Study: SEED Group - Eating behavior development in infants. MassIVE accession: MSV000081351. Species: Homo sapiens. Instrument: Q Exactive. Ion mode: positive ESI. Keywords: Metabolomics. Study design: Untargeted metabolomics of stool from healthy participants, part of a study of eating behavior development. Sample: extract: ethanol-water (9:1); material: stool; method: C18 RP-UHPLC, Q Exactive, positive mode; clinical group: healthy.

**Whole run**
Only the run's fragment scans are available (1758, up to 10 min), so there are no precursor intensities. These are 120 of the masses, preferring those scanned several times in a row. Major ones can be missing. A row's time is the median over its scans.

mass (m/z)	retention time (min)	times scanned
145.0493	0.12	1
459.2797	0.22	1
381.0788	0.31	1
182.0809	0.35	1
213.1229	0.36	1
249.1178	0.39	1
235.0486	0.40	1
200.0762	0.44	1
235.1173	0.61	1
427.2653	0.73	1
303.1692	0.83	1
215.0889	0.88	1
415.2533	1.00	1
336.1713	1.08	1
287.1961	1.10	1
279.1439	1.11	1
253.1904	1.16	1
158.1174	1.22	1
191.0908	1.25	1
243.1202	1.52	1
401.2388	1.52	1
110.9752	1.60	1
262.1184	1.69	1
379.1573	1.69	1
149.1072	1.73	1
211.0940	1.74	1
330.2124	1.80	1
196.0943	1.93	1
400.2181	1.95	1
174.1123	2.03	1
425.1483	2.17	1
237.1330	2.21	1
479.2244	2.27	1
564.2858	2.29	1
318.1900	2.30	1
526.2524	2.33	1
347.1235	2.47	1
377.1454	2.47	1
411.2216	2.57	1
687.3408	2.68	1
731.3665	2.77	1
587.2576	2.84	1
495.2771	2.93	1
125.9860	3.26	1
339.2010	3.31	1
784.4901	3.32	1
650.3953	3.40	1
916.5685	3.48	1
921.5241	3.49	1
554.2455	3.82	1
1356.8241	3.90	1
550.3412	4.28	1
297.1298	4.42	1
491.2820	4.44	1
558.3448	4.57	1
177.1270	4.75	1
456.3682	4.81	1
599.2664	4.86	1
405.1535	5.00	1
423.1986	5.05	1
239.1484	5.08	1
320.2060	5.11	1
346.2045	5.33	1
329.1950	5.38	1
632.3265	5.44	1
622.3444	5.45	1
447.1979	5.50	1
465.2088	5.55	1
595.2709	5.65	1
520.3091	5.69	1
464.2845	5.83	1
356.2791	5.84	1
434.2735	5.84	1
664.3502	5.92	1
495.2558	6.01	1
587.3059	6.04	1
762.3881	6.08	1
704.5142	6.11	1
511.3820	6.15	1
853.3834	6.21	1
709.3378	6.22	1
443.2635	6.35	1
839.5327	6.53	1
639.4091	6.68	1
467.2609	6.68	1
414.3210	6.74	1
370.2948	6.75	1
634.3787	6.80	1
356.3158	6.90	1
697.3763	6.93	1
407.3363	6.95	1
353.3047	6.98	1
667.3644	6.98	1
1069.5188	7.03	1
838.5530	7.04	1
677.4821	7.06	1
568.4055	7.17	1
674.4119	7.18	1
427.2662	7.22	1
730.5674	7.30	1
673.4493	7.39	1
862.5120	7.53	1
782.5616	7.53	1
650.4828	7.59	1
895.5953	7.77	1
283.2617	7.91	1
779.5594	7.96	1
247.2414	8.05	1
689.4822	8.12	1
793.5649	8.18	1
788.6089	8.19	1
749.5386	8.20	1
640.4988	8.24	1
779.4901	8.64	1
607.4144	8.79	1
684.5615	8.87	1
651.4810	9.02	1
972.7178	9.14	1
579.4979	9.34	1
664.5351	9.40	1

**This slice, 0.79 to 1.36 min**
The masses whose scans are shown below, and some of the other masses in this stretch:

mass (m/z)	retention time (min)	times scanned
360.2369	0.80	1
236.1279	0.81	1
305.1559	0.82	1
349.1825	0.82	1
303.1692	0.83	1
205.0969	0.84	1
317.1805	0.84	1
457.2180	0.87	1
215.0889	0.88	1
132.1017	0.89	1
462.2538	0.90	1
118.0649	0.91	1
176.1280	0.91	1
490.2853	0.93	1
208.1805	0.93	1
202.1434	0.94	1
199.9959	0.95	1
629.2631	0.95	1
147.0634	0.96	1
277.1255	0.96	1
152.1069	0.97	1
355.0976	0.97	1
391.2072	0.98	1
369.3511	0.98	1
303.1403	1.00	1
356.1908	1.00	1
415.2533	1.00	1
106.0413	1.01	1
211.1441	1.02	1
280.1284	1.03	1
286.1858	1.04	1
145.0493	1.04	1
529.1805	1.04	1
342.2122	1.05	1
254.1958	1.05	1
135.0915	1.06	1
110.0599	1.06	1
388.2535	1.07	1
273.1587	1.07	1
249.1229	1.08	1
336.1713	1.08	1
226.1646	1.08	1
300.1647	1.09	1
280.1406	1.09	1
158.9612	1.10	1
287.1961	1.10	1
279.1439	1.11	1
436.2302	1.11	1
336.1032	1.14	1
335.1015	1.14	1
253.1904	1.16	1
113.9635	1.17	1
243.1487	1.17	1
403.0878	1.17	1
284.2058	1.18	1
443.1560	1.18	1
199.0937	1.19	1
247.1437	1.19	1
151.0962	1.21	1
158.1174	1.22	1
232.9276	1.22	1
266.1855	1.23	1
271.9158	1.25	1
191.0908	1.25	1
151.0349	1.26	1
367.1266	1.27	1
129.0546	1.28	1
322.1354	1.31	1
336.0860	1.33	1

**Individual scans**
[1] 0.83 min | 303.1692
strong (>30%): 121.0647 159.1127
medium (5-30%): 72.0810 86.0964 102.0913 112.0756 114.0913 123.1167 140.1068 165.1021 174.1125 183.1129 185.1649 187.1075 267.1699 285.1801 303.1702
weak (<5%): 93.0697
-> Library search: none. Formula candidates: C17H23N2O3+ 0.35. Fragments with one fitting formula: 174.1125 C8H16NO3+, 165.1021 C9H13N2O+, 159.1127 C7H15N2O2+, 140.1068 C8H14NO+, 123.1167 C9H15+, 121.0647 C8H9O+, 114.0913 C6H12NO+, 112.0756 C6H10NO+, 102.0913 C5H12NO+, 86.0964 C5H12N+, 72.0810 C4H10N+. Often a marker: 86.0964 (leucine or isoleucine immonium); isomers are possible.

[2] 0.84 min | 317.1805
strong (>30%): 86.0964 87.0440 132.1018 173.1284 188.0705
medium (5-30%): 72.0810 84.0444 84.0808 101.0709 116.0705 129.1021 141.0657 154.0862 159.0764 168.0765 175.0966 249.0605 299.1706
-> Ion C13H25N4O5+, likely [M+H]+ of C13H24N4O5; structure open. Confidence 0.94.
Structure candidates for C13H24N4O5 [M+H]+, most likely first: Gln-Gly-Leu, CC(C)CC(NC(=O)CNC(=O)C(N)CCC(N)=O)C(=O)O 0.05; Gln-Gly-Ile, CCC(C)C(NC(=O)CNC(=O)C(N)CCC(N)=O)C(=O)O 0.05; none of these 0.90
Peak formulas, by exact mass: m/z 72.0810 C4H10N+; m/z 84.0444 C4H6NO+; m/z 84.0808 C5H10N+; m/z 86.0964 C5H12N+; m/z 87.0440 C4H7O2+; m/z 101.0709 C4H9N2O+; m/z 116.0705 C5H10NO2+; m/z 129.1021 C6H13N2O+; m/z 132.1018 C6H14NO2+; m/z 141.0657 C6H9N2O2+; m/z 154.0862 C8H12NO2+; m/z 159.0764 C6H11N2O3+; m/z 168.0765 C7H10N3O2+; m/z 173.1284 C8H17N2O2+; m/z 175.0966 C8H15O4+; m/z 188.0705 C11H10NO2+; m/z 299.1706 C13H23N4O4+ (loss of H2O)

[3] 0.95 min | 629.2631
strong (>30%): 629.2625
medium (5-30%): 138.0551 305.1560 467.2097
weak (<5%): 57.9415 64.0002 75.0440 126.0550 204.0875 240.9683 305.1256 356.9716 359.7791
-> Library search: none. No formula scored well. Neutral losses: C6H10O5 to 467.2097. Fragments with one fitting formula: 138.0551 C7H8NO2+, 126.0550 C6H8NO2+, 75.0440 C3H7O2+.

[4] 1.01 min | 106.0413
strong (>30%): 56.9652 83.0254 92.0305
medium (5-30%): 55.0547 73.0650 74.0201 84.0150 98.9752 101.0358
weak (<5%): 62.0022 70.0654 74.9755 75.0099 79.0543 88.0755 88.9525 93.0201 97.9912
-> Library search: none. No formula scored well. Fragments with one fitting formula: 55.0547 C4H7+.

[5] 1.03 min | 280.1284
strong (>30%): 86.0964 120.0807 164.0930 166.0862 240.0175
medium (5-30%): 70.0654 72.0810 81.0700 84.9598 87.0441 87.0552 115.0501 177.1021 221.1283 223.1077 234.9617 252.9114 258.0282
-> Ion C13H18N3O4+, likely [M+H]+ of C13H17N3O4; structure open. Confidence 0.92.
Peak formulas, by exact mass: m/z 70.0654 C4H8N+; m/z 72.0810 C4H10N+; m/z 81.0700 C6H9+; m/z 86.0964 C5H12N+; m/z 87.0441 C4H7O2+; m/z 87.0552 C3H7N2O+; m/z 115.0501 C4H7N2O2+; m/z 120.0807 C8H10N+; m/z 166.0862 C9H12NO2+; m/z 177.1021 C10H13N2O+; m/z 221.1283 C12H17N2O2+ (loss of CHNO2); m/z 223.1077 C11H15N2O3+ (loss of C2H3NO)

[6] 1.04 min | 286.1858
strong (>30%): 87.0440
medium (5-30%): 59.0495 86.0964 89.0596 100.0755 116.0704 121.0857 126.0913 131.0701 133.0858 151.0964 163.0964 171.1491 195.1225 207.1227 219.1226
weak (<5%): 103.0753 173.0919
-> The ion is C11H28NO7+. Confidence 0.93.
Peak formulas, by exact mass: m/z 59.0495 C3H7O+; m/z 87.0440 C4H7O2+; m/z 89.0596 C4H9O2+; m/z 103.0753 C5H11O2+; m/z 121.0857 C5H13O3+; m/z 131.0701 C6H11O3+; m/z 151.0964 C6H15O4+; m/z 195.1225 C8H19O5+ (loss of C3H9NO2); m/z 207.1227 C9H19O5+; m/z 219.1226 C10H19O5+

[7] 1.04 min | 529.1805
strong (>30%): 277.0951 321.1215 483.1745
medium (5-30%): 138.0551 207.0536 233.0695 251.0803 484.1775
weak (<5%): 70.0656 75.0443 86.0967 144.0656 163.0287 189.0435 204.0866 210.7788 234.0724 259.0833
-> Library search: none. No formula scored well. Neutral losses: CH2O2 to 483.1745. Fragments with one fitting formula: 138.0551 C7H8NO2+.

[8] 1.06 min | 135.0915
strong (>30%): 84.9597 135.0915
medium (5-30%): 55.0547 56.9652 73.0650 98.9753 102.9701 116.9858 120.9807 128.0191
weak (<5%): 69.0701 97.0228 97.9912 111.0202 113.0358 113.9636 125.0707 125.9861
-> The ion is C8H11N2+. This scan alone may not settle the call. Much of the strong signal is not assigned to this ion.

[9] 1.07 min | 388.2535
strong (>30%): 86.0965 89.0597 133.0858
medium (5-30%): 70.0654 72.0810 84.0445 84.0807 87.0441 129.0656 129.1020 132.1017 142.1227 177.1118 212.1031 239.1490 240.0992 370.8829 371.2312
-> The ion is C16H38NO9+. Confidence 0.99. Likely class: Organooxygen compounds.
Peak formulas, by exact mass: m/z 87.0441 C4H7O2+; m/z 89.0597 C4H9O2+; m/z 177.1118 C8H17O4+; m/z 239.1490 C10H23O6+

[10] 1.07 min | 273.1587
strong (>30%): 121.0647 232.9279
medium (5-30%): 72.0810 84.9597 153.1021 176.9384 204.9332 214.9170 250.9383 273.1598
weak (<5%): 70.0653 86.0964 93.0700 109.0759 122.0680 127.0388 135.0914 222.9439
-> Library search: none. No formula scored well. Fragments with one fitting formula: 153.1021 C8H13N2O+, 121.0647 C8H9O+, 72.0810 C4H10N+.

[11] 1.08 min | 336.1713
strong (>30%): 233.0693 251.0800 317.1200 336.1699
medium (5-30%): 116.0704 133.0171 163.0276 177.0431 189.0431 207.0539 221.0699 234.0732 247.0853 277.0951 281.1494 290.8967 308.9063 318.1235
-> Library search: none. No formula scored well. Fragments with one fitting formula: 116.0704 C5H10NO2+.

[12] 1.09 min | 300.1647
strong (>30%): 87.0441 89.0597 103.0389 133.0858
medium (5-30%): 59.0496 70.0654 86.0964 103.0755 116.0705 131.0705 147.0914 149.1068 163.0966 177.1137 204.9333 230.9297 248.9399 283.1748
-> Best ion formula, uncertain: C11H26NO8+. Confidence 0.57.
Peak formulas, by exact mass: m/z 59.0496 C3H7O+; m/z 70.0654 C4H8N+; m/z 86.0964 C5H12N+; m/z 87.0441 C4H7O2+; m/z 89.0597 C4H9O2+; m/z 103.0389 C4H7O3+; m/z 103.0755 C5H11O2+; m/z 116.0705 C5H10NO2+; m/z 131.0705 C6H11O3+; m/z 163.0966 C7H15O4+

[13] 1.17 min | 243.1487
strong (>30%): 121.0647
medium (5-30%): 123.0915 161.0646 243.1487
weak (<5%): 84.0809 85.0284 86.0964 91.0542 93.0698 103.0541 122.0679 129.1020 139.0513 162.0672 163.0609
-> The ion is C15H19N2O+. Confidence 0.99.
Peak formulas, by exact mass: m/z 93.0698 C7H9+; m/z 121.0647 C8H9O+; m/z 123.0915 C7H11N2+; m/z 243.1487 precursor

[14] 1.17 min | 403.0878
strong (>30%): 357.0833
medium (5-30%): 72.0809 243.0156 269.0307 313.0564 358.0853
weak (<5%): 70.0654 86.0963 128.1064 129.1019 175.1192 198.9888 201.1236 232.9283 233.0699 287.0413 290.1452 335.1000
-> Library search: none. No formula scored well. Neutral losses: CH2O2 to 357.0833. Fragments with one fitting formula: 72.0809 C4H10N+.

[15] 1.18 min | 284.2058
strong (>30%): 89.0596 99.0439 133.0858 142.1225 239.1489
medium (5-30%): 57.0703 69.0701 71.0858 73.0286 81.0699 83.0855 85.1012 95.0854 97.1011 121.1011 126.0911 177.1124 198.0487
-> Best ion formula, uncertain: C12H30NO6+. Confidence 0.82.
Peak formulas, by exact mass: m/z 57.0703 C4H9+; m/z 69.0701 C5H9+; m/z 71.0858 C5H11+; m/z 73.0286 C3H5O2+; m/z 81.0699 C6H9+; m/z 83.0855 C6H11+; m/z 85.1012 C6H13+; m/z 89.0596 C4H9O2+; m/z 95.0854 C7H11+; m/z 97.1011 C7H13+; m/z 99.0439 C5H7O2+; m/z 121.1011 C9H13+; m/z 239.1489 C10H23O6+ (loss of C2H7N)

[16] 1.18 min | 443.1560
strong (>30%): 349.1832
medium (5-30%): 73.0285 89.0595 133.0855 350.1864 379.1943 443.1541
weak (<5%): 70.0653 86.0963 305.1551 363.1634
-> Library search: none. No formula scored well. Fragments with one fitting formula: 89.0595 C4H9O2+, 73.0285 C3H5O2+.

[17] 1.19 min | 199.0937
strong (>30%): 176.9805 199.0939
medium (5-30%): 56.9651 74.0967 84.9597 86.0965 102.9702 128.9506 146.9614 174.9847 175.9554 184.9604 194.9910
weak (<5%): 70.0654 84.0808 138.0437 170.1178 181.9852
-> Best ion formula, uncertain: C8H16NaO4+. This ion alone may not settle the call. Much of the strong signal is not assigned to this ion.

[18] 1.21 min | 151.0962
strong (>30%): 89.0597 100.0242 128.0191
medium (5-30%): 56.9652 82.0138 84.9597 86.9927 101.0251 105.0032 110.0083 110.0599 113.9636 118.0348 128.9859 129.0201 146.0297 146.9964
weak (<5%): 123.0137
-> The ion is C6H15O4+. Much of the strong signal is not assigned to this ion.

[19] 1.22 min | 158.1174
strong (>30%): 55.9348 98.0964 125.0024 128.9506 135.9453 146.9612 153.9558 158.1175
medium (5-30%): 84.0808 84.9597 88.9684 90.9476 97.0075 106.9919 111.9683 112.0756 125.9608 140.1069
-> The ion is C8H16NO2+. This scan alone may not settle the call. Much of the strong signal is not assigned to this ion.

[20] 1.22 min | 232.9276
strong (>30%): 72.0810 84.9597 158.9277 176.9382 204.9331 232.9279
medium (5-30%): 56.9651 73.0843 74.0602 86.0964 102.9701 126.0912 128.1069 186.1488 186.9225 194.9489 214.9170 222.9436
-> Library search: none. No formula scored well. Neutral losses: H2O to 214.9170, CO to 204.9331, CH2O2 to 186.9225, C2H2O3 to 158.9277.

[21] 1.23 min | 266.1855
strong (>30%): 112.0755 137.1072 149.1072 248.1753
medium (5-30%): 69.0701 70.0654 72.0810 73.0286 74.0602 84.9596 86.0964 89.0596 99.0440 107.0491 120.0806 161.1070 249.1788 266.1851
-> Ion C14H24N3O2+; neutral C14H23N3O2, RDBE 5; structure open.
Peak formulas, by exact mass: m/z 69.0701 C5H9+; m/z 70.0654 C4H8N+; m/z 72.0810 C4H10N+; m/z 73.0286 C3H5O2+; m/z 74.0602 C3H8NO+; m/z 86.0964 C5H12N+; m/z 99.0440 C5H7O2+; m/z 107.0491 C7H7O+; m/z 112.0755 C6H10NO+; m/z 120.0806 C8H10N+; m/z 137.1072 C8H13N2+; m/z 149.1072 C9H13N2+; m/z 161.1070 C10H13N2+; m/z 248.1753 C14H22N3O+ (loss of H2O); m/z 266.1851 precursor

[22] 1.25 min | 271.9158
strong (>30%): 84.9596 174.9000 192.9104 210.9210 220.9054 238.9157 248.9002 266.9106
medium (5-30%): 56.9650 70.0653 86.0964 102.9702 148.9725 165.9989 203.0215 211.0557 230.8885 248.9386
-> Reads as inorganic or metal-containing ion. Confidence 0.80.

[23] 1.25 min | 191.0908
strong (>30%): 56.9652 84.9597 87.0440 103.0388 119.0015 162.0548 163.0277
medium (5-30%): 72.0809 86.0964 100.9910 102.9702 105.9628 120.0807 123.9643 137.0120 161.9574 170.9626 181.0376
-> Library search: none. No formula scored well. Fragments with one fitting formula: 120.0807 C8H10N+, 103.0388 C4H7O3+, 87.0440 C4H7O2+, 86.0964 C5H12N+, 72.0809 C4H10N+. Often a marker: 120.0807 (phenylalanine immonium), 86.0964 (leucine or isoleucine immonium); isomers are possible.

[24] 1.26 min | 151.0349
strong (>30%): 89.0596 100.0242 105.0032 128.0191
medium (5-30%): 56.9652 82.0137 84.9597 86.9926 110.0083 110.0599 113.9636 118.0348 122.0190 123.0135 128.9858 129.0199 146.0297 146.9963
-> Probably not a sample metabolite as such: magnesium adduct ion, MgC5H7N2O2+. This scan alone may not settle the call. Confidence 0.77.

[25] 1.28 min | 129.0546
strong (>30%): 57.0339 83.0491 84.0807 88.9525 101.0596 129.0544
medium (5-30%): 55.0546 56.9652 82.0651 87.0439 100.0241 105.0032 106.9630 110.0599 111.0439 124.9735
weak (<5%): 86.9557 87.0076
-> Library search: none. No formula scored well. Neutral losses: H2O to 111.0439, CO to 101.0596, CH2O2 to 83.0491, C2H2O3 to 55.0546. Fragments with one fitting formula: 111.0439 C6H7O2+, 101.0596 C5H9O2+, 87.0439 C4H7O2+, 87.0076 C3H3O3+, 83.0491 C5H7O+, 57.0339 C3H5O+, 55.0546 C4H7+.

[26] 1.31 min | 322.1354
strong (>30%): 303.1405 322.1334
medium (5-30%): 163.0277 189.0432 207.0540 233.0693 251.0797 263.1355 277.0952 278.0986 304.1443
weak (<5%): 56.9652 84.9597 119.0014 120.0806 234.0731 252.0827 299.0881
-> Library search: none. No formula scored well. Fragments with one fitting formula: 120.0806 C8H10N+.

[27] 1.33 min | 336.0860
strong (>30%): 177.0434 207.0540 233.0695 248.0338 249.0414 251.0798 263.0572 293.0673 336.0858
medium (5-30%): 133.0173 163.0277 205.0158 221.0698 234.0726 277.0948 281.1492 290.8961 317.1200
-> Reads as metal adduct ion. Confidence 0.56.

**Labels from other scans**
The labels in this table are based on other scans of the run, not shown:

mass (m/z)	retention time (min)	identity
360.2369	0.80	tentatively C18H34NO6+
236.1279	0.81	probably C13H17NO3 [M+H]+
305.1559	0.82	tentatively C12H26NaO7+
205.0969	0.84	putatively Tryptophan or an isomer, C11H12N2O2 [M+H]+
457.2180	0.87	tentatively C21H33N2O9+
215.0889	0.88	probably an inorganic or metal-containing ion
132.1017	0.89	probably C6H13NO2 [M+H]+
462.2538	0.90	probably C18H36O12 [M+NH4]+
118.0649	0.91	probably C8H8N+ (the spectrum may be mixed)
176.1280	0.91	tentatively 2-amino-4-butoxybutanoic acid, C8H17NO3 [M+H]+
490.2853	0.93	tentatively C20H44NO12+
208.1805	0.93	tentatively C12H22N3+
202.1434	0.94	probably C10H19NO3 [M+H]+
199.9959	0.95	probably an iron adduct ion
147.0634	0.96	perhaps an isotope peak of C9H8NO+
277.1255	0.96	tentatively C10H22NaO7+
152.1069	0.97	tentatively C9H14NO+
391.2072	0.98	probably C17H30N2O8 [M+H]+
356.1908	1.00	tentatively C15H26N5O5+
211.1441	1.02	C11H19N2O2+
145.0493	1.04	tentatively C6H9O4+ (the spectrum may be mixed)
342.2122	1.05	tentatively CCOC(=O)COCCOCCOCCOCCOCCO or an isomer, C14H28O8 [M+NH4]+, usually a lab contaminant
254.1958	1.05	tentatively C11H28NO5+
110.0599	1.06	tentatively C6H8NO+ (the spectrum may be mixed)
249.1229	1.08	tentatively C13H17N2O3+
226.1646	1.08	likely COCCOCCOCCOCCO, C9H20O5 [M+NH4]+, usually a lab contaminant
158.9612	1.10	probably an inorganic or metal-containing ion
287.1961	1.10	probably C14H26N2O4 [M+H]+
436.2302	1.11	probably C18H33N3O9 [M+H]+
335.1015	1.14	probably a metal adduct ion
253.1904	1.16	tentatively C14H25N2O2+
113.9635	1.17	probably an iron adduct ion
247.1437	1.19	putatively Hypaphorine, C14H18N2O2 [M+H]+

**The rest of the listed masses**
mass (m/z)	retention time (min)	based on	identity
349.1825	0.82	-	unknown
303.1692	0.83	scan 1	unknown
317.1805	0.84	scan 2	probably C13H24N4O5 [M+H]+
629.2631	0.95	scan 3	unknown
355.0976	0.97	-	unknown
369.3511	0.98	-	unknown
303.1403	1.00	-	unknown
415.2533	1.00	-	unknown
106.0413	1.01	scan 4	unknown
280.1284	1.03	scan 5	probably C13H17N3O4 [M+H]+
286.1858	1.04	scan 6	C11H28NO7+
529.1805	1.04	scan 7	unknown
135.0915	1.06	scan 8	probably C8H11N2+ (the spectrum may be mixed)
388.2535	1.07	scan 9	C16H38NO9+
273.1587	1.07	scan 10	unknown
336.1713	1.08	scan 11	unknown
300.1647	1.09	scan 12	tentatively C11H26NO8+
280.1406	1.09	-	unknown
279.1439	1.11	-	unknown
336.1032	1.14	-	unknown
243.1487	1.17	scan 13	C15H19N2O+
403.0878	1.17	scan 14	unknown
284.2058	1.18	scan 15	tentatively C12H30NO6+
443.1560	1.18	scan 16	unknown
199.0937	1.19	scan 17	tentatively C8H16NaO4+ (the spectrum may be mixed)
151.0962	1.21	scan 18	probably C6H15O4+ (the spectrum may be mixed)
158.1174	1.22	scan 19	probably C8H16NO2+ (the spectrum may be mixed)
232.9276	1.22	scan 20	unknown
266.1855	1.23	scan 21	C14H24N3O2+
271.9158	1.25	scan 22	probably an inorganic or metal-containing ion
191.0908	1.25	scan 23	unknown
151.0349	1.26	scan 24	probably a magnesium adduct ion
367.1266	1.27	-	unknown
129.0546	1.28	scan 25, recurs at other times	unknown (perhaps background, or a peak's tail)
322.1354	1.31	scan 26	unknown
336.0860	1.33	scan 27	probably a metal adduct ion